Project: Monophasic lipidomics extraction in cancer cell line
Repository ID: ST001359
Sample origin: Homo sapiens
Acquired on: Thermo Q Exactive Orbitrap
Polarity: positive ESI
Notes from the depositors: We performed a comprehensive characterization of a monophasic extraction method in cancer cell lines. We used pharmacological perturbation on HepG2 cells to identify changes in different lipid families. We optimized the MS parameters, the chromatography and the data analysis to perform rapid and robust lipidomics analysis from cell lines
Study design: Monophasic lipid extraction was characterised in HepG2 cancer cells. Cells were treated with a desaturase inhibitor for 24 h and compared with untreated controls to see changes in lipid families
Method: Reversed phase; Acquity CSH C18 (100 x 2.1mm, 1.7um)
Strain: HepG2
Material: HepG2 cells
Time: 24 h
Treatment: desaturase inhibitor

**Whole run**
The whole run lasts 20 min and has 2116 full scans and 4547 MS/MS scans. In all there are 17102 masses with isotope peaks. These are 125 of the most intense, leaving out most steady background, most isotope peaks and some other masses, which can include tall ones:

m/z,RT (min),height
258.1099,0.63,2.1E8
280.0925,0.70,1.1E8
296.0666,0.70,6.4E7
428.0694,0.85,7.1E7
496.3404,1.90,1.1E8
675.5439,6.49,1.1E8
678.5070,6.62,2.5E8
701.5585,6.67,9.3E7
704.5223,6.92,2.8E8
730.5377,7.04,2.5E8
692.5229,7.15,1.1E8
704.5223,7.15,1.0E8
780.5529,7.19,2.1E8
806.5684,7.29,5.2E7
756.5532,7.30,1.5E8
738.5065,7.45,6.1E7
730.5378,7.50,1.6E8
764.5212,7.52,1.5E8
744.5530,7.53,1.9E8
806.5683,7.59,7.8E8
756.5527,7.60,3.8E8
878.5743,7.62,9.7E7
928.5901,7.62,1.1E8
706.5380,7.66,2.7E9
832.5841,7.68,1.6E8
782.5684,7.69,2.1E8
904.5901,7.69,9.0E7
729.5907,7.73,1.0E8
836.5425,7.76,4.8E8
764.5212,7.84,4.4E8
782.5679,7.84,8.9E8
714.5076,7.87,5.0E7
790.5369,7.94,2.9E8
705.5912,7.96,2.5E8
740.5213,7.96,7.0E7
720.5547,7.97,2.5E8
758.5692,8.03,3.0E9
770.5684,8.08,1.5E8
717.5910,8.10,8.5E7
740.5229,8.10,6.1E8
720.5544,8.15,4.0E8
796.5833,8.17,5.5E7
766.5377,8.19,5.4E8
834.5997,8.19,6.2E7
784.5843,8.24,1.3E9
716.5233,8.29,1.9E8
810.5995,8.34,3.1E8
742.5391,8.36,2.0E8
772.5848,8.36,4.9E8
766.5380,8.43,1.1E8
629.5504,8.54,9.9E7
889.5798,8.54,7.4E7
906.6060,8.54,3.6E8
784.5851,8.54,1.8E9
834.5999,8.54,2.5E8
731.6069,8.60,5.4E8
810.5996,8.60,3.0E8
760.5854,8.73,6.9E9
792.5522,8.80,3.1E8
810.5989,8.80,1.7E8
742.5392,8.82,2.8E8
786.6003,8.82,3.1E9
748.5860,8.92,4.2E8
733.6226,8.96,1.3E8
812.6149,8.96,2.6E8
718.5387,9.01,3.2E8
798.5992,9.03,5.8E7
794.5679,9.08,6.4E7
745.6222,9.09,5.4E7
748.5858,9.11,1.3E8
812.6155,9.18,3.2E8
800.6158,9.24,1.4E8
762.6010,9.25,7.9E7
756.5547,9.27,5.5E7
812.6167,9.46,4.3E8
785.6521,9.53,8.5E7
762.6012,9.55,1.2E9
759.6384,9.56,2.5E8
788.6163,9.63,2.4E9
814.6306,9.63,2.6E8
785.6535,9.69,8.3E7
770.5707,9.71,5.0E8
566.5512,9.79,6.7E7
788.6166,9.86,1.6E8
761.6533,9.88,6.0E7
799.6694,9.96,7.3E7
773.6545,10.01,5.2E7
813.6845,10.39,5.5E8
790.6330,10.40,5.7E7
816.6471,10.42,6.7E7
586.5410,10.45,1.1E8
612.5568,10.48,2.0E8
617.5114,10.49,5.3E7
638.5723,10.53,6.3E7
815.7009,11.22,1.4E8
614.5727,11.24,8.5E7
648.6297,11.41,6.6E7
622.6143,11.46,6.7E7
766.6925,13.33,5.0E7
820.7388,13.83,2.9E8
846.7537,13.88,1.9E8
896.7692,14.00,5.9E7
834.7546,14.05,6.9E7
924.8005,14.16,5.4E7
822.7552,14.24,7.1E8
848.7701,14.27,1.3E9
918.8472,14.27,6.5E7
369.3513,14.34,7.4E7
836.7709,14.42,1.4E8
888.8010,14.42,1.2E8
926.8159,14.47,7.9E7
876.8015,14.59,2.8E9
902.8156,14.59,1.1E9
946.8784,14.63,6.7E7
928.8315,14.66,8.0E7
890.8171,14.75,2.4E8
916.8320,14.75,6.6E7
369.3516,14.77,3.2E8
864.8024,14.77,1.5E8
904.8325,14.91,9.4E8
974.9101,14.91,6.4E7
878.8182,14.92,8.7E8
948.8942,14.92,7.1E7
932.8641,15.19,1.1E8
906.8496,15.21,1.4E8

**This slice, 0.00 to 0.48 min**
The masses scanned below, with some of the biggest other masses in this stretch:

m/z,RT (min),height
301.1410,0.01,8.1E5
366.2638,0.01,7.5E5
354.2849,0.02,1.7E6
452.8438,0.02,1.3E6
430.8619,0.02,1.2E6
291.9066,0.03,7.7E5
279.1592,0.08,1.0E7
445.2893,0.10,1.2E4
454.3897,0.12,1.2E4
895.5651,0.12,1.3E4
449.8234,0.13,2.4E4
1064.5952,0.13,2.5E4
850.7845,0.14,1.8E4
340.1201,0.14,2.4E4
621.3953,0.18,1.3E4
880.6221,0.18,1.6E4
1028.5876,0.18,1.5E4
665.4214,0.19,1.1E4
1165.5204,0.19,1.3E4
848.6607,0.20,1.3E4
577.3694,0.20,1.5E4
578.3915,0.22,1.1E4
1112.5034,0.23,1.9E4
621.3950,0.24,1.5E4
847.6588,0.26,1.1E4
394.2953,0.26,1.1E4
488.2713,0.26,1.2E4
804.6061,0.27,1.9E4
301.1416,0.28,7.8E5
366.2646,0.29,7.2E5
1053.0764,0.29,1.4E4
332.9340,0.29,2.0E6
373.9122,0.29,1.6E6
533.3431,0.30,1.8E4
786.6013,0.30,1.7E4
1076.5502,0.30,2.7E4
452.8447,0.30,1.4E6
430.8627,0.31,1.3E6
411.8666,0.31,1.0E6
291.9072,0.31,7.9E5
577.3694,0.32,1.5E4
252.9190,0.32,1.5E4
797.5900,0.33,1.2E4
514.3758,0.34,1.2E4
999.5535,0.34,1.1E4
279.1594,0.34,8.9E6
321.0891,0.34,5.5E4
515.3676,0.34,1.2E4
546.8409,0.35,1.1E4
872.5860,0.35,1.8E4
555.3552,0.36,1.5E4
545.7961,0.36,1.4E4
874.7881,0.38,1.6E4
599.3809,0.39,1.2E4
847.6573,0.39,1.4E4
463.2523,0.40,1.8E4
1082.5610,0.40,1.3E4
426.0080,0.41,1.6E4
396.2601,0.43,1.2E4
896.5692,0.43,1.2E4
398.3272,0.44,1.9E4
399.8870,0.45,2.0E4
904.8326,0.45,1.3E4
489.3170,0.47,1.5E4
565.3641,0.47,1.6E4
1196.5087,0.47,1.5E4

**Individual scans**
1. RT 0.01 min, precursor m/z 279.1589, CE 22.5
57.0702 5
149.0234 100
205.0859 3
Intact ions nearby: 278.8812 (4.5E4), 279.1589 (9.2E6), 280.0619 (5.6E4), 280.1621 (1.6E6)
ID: Likely formula C16H22O4 ([M+H]+, ion C16H23O4+). (p = 0.74). Class: Benzene and substituted derivatives.
Candidates for C16H22O4 [M+H]+, with the chance of each: 0.44 Dibutyl phthalate, CCCCOC(=O)c1ccccc1C(=O)OCCCC; 0.08 Diisobutyl phthalate, CC(C)COC(=O)c1ccccc1C(=O)OCC(C)C; 0.06 Butyl isobutyl phthalate, CCCCOC(=O)c1ccccc1C(=O)OCC(C)C; 0.05 Octyl hydrogen phthalate, CCCCCCCCOC(=O)c1ccccc1C(=O)O; 0.37 something else
Peak formulas, by exact mass: m/z 149.0234 C8H5O3+; m/z 57.0702 C4H9+

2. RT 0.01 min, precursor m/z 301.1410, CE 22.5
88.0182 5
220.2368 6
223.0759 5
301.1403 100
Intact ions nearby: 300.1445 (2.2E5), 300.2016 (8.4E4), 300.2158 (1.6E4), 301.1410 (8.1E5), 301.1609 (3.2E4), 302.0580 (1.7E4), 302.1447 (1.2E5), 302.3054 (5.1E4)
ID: Ion formula C16H22NaO4+; adduct and structure open. This ion alone may not settle the call.

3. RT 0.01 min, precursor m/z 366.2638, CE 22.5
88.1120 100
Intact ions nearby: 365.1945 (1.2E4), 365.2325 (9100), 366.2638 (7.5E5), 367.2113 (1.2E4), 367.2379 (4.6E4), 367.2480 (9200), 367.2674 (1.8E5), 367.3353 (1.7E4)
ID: Ion formula probably C21H36NO4+. (p = 0.90).
Candidates for C21H32O4 [M+NH4]+, with the chance of each: 0.11 CC(=O)C1(O)CCC2C3CCC4CC(O)CCC4(C)C3C(=O)CC21C; 0.89 something else
Peak formulas, by exact mass: m/z 88.1120 C5H14N+

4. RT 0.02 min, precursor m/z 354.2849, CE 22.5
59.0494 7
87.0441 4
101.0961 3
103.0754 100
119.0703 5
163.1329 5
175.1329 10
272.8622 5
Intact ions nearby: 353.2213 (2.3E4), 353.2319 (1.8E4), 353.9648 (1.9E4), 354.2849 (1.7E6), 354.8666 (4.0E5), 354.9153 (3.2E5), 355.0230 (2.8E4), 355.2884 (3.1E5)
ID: Likely formula C17H36O6 ([M+NH4]+, ion C17H40NO6+). (p = 0.93). Class: Organooxygen compounds.
Candidates for C17H36O6 [M+NH4]+, with the chance of each: 0.24 CCCCOCCOCCOCOCCOCCOCCCC; 0.76 something else
Peak formulas, by exact mass: m/z 175.1329 C9H19O3+; m/z 163.1329 C8H19O3+; m/z 119.0703 C5H11O3+; m/z 103.0754 C5H11O2+; m/z 87.0441 C4H7O2+; m/z 59.0494 C3H7O+

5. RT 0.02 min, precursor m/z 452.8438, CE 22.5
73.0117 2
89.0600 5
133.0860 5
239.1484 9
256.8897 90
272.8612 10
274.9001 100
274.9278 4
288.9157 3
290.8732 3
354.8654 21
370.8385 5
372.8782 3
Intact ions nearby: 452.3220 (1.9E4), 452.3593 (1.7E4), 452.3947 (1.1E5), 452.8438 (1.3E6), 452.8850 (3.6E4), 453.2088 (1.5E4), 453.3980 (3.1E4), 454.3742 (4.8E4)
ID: Reads as inorganic or metal-containing ion. (p = 0.80)

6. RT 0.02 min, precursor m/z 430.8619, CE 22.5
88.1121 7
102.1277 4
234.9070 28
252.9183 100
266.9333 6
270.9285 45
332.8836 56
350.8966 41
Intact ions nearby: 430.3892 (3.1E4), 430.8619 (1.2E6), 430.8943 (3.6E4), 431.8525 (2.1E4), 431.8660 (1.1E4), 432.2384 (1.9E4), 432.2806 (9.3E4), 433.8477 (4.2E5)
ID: Reads as inorganic or metal-containing ion. (p = 0.80)

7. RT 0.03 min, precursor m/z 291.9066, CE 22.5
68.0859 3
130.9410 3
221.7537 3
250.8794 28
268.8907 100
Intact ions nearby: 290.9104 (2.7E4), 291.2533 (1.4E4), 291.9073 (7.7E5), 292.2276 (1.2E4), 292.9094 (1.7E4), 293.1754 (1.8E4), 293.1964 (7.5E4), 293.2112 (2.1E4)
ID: Reads as inorganic or metal-containing ion. (p = 0.65)

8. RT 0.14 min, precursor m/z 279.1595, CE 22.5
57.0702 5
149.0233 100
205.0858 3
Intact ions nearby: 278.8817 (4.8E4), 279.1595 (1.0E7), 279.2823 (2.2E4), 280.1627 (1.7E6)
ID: Likely formula C16H22O4 ([M+H]+, ion C16H23O4+). (p = 0.72).
Candidates for C16H22O4 [M+H]+, with the chance of each: 0.44 Dibutyl phthalate, CCCCOC(=O)c1ccccc1C(=O)OCCCC; 0.07 Diisobutyl phthalate, CC(C)COC(=O)c1ccccc1C(=O)OCC(C)C; 0.06 Butyl isobutyl phthalate, CCCCOC(=O)c1ccccc1C(=O)OCC(C)C; 0.04 Octyl hydrogen phthalate, CCCCCCCCOC(=O)c1ccccc1C(=O)O; 0.39 something else
Peak formulas, by exact mass: m/z 149.0233 C8H5O3+; m/z 57.0702 C4H9+

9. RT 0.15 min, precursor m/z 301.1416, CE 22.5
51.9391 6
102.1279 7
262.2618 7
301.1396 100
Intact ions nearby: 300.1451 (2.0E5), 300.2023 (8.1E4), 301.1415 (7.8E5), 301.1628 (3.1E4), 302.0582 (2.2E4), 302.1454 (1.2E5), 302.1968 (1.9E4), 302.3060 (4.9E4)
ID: Ion formula probably C16H22NaO4+. This scan alone may not settle the call.

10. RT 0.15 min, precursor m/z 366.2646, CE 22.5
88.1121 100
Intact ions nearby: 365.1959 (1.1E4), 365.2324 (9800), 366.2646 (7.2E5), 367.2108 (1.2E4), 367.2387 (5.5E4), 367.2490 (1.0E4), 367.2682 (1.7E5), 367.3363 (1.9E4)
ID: Ion formula probably C21H36NO4+. (p = 0.55).
Candidates for C21H32O4 [M+NH4]+, with the chance of each: 0.11 CC(=O)C1(O)CCC2C3CCC4CC(O)CCC4(C)C3C(=O)CC21C; 0.89 something else
Peak formulas, by exact mass: m/z 88.1121 C5H14N+

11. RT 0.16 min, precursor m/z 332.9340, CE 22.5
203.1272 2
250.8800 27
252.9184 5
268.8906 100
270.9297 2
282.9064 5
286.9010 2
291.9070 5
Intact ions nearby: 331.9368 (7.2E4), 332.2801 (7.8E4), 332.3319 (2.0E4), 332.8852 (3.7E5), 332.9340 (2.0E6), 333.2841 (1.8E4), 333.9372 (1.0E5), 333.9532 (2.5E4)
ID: Reads as inorganic or metal-containing ion. (p = 0.80)

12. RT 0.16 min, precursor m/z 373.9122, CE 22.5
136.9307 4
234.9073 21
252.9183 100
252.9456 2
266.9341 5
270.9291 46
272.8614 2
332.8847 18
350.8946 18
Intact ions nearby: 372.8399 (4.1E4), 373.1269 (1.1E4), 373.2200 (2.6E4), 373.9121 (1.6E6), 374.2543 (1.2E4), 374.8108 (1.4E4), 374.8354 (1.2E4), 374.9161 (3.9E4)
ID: Reads as inorganic or metal-containing ion. (p = 0.80)

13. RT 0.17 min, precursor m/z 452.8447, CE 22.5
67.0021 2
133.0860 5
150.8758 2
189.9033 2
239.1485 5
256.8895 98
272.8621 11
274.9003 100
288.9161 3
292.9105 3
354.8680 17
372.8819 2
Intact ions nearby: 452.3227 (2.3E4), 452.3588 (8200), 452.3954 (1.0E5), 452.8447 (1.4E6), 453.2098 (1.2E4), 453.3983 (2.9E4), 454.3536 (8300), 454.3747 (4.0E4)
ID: Reads as inorganic or metal-containing ion. (p = 0.80)

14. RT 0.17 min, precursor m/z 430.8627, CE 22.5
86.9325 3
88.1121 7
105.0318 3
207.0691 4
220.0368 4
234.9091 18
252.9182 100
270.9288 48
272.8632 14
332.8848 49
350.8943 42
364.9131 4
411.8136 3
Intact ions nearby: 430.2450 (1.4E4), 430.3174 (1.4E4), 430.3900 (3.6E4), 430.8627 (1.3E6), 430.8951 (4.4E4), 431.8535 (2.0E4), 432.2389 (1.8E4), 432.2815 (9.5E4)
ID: Reads as inorganic or metal-containing ion. This scan alone may not settle the call. (p = 0.78)

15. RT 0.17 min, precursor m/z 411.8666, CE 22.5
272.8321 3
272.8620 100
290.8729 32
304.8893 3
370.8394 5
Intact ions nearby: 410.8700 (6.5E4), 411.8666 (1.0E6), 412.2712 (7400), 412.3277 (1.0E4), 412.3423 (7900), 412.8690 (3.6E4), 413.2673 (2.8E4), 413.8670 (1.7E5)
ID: Reads as inorganic or metal-containing ion. (p = 0.80)

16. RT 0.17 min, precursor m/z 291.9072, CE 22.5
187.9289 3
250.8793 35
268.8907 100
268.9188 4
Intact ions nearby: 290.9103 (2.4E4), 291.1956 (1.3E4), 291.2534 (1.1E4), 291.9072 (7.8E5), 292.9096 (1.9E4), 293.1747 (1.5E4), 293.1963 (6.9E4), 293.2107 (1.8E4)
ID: Reads as inorganic or metal-containing ion. This scan alone may not settle the call. (p = 0.78)

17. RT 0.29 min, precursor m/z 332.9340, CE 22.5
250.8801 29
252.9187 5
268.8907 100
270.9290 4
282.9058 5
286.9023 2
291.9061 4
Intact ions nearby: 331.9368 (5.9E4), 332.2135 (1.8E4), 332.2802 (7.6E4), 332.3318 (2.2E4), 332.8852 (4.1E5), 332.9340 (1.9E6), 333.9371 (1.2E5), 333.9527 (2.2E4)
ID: Reads as inorganic or metal-containing ion. (p = 0.80)

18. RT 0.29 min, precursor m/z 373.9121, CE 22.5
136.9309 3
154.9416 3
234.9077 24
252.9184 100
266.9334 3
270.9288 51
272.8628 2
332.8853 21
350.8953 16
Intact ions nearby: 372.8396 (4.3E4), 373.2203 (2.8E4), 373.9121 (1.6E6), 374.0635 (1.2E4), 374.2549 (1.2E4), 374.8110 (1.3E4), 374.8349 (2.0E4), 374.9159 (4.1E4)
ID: Reads as inorganic or metal-containing ion. (p = 0.80)

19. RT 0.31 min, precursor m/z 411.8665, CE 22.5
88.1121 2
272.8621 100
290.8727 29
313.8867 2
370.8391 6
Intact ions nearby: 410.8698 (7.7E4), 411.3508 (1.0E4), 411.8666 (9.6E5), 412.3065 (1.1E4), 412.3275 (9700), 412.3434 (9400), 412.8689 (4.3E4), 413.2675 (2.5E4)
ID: Reads as inorganic or metal-containing ion. (p = 0.80)

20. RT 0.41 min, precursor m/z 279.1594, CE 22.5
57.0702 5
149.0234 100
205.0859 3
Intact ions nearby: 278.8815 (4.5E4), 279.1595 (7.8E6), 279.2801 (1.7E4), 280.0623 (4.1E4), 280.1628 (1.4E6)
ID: Likely formula C16H22O4 ([M+H]+, ion C16H23O4+). (p = 0.74).
Candidates for C16H22O4 [M+H]+, with the chance of each: 0.44 Dibutyl phthalate, CCCCOC(=O)c1ccccc1C(=O)OCCCC; 0.08 Diisobutyl phthalate, CC(C)COC(=O)c1ccccc1C(=O)OCC(C)C; 0.06 Butyl isobutyl phthalate, CCCCOC(=O)c1ccccc1C(=O)OCC(C)C; 0.05 Octyl hydrogen phthalate, CCCCCCCCOC(=O)c1ccccc1C(=O)O; 0.37 something else
Peak formulas, by exact mass: m/z 149.0234 C8H5O3+; m/z 57.0702 C4H9+

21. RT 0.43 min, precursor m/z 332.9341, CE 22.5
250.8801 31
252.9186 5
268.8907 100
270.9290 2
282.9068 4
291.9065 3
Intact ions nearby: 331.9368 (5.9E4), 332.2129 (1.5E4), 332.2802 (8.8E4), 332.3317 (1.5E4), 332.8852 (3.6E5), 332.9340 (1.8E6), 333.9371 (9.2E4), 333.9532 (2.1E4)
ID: Reads as inorganic or metal-containing ion. (p = 0.80)

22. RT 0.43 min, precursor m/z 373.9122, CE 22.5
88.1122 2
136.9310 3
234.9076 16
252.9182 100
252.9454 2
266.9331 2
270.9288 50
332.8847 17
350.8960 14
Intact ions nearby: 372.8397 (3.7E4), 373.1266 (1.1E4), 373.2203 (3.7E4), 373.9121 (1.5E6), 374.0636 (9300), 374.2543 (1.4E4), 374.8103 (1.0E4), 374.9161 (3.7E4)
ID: Reads as inorganic or metal-containing ion. (p = 0.80)

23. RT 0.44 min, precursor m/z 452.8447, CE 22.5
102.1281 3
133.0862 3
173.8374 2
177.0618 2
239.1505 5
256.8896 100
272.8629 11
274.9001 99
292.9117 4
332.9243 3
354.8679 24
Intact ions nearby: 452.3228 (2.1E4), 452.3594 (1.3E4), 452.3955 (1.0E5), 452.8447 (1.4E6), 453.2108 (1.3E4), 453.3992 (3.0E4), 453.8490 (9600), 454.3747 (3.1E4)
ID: Reads as inorganic or metal-containing ion. (p = 0.80)

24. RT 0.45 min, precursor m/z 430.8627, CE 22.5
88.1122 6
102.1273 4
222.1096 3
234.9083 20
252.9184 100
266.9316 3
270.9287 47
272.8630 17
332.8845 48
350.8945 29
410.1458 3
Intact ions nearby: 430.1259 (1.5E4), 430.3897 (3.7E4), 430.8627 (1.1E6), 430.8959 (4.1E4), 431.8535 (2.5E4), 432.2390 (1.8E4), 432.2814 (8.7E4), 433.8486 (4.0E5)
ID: Reads as inorganic or metal-containing ion. (p = 0.80)

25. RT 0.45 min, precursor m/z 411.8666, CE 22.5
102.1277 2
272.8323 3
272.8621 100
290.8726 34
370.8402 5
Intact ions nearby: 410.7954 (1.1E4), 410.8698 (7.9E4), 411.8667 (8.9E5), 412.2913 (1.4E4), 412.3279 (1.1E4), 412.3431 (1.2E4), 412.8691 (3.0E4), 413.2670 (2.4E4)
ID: Reads as inorganic or metal-containing ion. (p = 0.80)

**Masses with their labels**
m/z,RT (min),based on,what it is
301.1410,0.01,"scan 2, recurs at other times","probably C16H22NaO4+ (perhaps background, or a peak's tail)"
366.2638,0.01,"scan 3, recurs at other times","tentatively C21H36NO4+ (perhaps background, or a peak's tail)"
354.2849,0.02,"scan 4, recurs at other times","probably C17H36O6 [M+NH4]+ (perhaps background, or a peak's tail)"
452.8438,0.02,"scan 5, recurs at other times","probably an inorganic or metal-containing ion (perhaps background, or a peak's tail)"
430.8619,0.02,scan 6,probably an inorganic or metal-containing ion
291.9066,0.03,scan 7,probably an inorganic or metal-containing ion
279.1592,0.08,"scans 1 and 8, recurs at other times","probably C16H22O4 [M+H]+ (perhaps background, or a peak's tail)"
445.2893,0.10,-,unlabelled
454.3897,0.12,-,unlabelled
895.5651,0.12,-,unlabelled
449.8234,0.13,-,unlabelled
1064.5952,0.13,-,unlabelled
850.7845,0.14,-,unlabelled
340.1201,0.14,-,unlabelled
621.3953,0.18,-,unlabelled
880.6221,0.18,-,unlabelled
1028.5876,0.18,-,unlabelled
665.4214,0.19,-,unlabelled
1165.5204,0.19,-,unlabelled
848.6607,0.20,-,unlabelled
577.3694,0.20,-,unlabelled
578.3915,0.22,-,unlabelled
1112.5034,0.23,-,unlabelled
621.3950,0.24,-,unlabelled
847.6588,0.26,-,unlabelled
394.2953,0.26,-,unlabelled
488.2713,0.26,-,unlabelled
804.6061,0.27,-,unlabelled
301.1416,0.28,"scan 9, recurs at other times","tentatively C16H22NaO4+ (perhaps background, or a peak's tail)"
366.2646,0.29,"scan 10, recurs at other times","tentatively C21H36NO4+ (perhaps background, or a peak's tail)"
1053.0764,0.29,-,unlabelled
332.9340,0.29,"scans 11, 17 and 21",probably an inorganic or metal-containing ion
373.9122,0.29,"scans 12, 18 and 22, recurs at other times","probably an inorganic or metal-containing ion (perhaps background, or a peak's tail)"
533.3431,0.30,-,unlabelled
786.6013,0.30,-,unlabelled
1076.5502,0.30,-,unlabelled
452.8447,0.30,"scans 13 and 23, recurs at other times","probably an inorganic or metal-containing ion (perhaps background, or a peak's tail)"
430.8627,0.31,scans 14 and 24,probably an inorganic or metal-containing ion
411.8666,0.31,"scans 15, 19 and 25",probably an inorganic or metal-containing ion
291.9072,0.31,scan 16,probably an inorganic or metal-containing ion
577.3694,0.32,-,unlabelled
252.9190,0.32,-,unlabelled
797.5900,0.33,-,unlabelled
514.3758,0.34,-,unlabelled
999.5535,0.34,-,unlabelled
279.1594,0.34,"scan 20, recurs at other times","probably C16H22O4 [M+H]+ (perhaps background, or a peak's tail)"
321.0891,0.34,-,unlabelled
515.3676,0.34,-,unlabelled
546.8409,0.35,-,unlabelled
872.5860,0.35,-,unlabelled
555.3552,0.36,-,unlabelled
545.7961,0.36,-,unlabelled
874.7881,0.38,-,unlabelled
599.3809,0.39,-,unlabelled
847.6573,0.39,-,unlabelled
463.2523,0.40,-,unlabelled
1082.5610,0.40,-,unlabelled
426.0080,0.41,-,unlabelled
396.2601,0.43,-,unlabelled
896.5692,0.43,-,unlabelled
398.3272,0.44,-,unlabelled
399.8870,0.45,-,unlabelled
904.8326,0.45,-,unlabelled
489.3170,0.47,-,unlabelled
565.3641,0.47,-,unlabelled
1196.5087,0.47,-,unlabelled